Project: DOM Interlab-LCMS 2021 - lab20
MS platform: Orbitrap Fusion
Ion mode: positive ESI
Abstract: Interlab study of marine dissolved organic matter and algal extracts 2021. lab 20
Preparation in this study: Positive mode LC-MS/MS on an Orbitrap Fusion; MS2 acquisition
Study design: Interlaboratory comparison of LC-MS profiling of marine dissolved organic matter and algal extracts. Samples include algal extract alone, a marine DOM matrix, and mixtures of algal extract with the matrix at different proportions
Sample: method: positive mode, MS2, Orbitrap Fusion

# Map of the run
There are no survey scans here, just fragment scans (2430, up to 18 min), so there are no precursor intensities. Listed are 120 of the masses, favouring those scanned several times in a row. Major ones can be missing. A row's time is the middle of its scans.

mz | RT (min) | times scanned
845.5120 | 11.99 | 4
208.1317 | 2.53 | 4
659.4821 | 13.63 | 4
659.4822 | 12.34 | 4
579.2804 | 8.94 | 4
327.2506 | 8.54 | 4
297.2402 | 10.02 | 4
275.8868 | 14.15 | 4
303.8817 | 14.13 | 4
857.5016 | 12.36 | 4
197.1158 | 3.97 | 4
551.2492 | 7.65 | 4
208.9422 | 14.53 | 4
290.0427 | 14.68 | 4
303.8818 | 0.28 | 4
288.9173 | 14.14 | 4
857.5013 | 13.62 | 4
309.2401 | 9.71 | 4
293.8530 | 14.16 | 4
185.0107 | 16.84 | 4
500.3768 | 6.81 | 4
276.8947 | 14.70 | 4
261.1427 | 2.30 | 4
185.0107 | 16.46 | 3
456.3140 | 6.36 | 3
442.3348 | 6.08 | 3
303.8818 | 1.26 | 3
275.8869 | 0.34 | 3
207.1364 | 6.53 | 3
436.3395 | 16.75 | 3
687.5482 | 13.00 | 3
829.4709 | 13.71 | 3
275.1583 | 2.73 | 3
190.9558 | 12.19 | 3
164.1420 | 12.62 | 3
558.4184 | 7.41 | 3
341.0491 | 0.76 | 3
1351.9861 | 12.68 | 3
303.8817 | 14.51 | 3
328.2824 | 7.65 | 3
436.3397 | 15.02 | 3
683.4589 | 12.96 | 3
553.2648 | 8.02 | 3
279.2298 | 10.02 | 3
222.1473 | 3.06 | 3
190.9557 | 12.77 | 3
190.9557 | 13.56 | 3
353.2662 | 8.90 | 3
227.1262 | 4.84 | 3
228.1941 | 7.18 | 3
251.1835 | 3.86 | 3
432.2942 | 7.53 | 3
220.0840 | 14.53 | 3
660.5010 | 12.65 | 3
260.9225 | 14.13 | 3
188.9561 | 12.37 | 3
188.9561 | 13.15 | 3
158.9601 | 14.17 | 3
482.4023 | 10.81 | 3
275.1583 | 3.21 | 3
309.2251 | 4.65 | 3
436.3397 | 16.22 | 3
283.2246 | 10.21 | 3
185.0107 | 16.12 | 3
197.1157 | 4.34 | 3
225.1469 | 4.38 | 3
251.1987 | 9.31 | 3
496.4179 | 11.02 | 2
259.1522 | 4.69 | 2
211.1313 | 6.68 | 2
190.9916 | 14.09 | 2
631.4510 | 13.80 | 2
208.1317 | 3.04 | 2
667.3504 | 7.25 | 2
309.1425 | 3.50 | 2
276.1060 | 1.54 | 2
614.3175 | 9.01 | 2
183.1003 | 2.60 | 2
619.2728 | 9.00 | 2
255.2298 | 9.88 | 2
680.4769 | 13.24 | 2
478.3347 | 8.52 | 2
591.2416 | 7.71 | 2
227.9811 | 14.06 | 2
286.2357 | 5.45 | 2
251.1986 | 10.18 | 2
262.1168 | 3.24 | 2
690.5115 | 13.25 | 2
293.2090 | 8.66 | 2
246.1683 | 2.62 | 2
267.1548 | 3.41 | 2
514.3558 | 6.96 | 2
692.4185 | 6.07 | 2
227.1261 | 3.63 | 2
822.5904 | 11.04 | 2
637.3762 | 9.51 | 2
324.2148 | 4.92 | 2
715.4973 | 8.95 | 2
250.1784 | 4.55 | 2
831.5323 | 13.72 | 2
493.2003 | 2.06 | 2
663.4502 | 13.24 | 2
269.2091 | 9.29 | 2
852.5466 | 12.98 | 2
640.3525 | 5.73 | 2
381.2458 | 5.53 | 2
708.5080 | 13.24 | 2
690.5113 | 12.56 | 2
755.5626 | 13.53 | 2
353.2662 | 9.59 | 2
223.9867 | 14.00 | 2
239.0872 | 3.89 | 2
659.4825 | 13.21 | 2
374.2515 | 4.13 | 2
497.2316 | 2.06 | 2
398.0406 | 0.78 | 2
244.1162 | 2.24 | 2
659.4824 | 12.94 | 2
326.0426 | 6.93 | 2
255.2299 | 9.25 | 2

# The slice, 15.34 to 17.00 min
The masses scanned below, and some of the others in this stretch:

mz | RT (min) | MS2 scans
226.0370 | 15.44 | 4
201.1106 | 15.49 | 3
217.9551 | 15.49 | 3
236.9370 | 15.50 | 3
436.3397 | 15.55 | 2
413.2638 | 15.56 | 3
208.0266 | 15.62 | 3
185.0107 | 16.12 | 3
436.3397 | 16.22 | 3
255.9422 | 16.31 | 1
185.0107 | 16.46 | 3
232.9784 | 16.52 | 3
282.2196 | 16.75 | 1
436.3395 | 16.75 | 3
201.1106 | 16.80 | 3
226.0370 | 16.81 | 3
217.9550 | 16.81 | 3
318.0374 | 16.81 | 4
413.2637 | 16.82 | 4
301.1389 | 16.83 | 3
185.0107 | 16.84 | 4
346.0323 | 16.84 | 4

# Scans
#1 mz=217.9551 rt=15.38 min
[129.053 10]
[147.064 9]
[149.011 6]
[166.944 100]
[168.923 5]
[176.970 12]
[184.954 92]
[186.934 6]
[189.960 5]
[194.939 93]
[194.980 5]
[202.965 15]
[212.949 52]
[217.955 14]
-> Reads as inorganic or metal-containing ion.

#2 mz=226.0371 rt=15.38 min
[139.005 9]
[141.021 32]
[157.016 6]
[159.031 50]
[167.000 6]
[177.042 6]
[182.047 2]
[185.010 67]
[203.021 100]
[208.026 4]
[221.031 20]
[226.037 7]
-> Likely calcium adduct ion: CaC8H12NO4+.

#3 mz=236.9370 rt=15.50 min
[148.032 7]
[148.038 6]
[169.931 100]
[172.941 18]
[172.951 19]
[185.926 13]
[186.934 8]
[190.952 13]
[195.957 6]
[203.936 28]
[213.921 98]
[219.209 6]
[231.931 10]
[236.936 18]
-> Reads as inorganic or metal-containing ion.

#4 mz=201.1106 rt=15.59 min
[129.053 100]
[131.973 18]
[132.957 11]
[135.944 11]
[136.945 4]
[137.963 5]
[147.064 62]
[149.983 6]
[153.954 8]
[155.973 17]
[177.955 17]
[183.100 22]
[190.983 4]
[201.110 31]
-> C10H17O4+; most likely C10H16O4 as [M+H]+. No structure assigned.
Peak formulas, by exact mass: 129.053 C6H9O3+ loss of C4H8O; 147.064 C6H11O4+ loss of C4H6; 183.100 C10H15O3+ loss of H2O; 201.110 C10H17O4+ precursor

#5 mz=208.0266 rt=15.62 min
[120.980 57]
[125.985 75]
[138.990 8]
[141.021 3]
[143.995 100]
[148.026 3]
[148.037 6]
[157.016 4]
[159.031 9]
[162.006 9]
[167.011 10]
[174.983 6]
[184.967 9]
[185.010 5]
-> Likely calcium adduct ion: CaC8H10NO3+.

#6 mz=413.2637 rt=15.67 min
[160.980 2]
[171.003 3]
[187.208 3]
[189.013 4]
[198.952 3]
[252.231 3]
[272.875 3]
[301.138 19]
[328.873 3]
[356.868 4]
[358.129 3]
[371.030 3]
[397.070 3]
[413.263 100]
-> C24H38NaO4+; most likely C24H38O4 as [M+Na]+. No structure assigned.

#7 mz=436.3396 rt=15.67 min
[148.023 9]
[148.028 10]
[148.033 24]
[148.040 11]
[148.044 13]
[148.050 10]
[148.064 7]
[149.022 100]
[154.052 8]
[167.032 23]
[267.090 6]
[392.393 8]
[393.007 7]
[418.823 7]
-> C26H46NO4+; most likely C26H42O4 as [M+NH4]+. No structure assigned. A better scan would help confirm this.
Peak formulas, by exact mass: 149.022 C8H5O3+; 167.032 C8H7O4+
Candidates for C26H42O4 [M+NH4]+, with the chance of each: Dinonyl phthalate, CCCCCCCCCOC(=O)c1ccccc1C(=O)OCCCCCCCCC: 7%; dinonan-2-yl benzene-1,3-dicarboxylate, CCCCCCCC(C)OC(=O)c1cccc(C(=O)OC(C)CCCCCCC)c1: 3%; none of these: 90%

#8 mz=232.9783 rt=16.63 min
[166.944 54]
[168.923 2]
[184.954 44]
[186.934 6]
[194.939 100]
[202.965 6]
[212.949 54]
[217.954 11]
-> Reads as inorganic or metal-containing ion.

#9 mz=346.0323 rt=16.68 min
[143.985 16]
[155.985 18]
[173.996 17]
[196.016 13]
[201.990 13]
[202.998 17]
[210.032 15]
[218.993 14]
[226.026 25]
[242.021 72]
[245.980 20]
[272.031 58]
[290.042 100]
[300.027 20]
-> Likely iron adduct ion: FeC12H18O8+.

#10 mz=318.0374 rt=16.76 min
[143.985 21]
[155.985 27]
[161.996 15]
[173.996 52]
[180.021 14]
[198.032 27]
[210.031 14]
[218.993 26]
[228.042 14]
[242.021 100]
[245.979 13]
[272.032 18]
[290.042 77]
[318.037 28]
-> Likely iron adduct ion: FeC11H18O7+.

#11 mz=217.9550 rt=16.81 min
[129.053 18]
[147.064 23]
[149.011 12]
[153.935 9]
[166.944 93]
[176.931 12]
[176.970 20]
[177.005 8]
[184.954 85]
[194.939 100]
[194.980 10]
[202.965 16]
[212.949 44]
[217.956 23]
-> Reads as inorganic or metal-containing ion.

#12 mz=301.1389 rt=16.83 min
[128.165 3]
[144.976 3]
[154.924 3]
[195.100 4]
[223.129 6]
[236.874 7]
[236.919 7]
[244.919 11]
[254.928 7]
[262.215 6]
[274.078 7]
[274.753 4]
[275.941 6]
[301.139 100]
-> Tentative composition C16H22NaO4+. Possibly formed in the source.

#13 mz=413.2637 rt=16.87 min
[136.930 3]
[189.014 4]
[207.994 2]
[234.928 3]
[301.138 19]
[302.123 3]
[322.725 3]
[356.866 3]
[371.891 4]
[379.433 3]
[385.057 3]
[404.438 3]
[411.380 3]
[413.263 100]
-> Tentative composition C24H38NaO4+.

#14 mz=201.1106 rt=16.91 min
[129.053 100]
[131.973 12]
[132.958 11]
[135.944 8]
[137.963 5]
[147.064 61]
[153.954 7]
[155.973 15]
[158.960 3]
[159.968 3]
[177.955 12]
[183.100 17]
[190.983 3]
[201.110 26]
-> C10H17O4+; most likely C10H16O4 as [M+H]+. No structure assigned.
Peak formulas, by exact mass: 129.053 C6H9O3+ loss of C4H8O; 147.064 C6H11O4+ loss of C4H6; 183.100 C10H15O3+ loss of H2O; 201.110 C10H17O4+ precursor

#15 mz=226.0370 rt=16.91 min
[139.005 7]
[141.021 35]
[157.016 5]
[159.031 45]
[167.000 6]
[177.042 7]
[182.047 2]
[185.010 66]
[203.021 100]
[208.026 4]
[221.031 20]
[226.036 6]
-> Likely calcium adduct ion: CaC8H12NO4+.

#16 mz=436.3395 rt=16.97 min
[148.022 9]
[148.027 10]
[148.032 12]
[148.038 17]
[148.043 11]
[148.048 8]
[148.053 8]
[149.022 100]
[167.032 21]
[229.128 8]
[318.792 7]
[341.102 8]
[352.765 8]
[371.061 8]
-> C26H46NO4+; most likely C26H42O4 as [M+NH4]+. No structure assigned. Class: Benzene and substituted derivatives. A better scan would help confirm this.
Peak formulas, by exact mass: 149.022 C8H5O3+; 167.032 C8H7O4+
Candidates for C26H42O4 [M+NH4]+, with the chance of each: Dinonyl phthalate, CCCCCCCCCOC(=O)c1ccccc1C(=O)OCCCCCCCCC: 7%; dinonan-2-yl benzene-1,3-dicarboxylate, CCCCCCCC(C)OC(=O)c1cccc(C(=O)OC(C)CCCCCCC)c1: 3%; none of these: 90%

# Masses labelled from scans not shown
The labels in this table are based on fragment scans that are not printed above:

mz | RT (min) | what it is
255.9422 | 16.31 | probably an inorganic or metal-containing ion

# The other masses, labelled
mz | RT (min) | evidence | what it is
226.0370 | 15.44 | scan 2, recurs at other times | probably a calcium adduct ion (perhaps background, or a peak's tail)
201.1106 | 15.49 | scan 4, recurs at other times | probably C10H16O4 [M+H]+ (perhaps background, or a peak's tail)
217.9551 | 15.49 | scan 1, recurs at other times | probably an inorganic or metal-containing ion (perhaps background, or a peak's tail)
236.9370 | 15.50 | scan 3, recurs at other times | probably an inorganic or metal-containing ion (perhaps background, or a peak's tail)
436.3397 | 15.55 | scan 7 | probably C26H42O4 [M+NH4]+
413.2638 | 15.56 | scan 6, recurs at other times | probably C24H38O4 [M+Na]+ (perhaps background, or a peak's tail)
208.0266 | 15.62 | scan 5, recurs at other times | probably a calcium adduct ion (perhaps background, or a peak's tail)
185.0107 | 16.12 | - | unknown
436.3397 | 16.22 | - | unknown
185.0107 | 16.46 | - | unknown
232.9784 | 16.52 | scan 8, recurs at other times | probably an inorganic or metal-containing ion (perhaps background, or a peak's tail)
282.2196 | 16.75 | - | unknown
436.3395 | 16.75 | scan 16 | probably C26H42O4 [M+NH4]+
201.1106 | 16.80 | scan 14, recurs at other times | probably C10H16O4 [M+H]+ (perhaps background, or a peak's tail)
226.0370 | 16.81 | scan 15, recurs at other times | probably a calcium adduct ion (perhaps background, or a peak's tail)
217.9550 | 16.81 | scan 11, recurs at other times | probably an inorganic or metal-containing ion (perhaps background, or a peak's tail)
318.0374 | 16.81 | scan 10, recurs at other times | probably an iron adduct ion (perhaps background, or a peak's tail)
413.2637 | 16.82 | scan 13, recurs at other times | tentatively C24H38NaO4+ (perhaps background, or a peak's tail)
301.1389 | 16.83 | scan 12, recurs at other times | tentatively C16H22NaO4+ (perhaps background, or a peak's tail)
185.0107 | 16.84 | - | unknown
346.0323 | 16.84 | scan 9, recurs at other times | probably an iron adduct ion (perhaps background, or a peak's tail)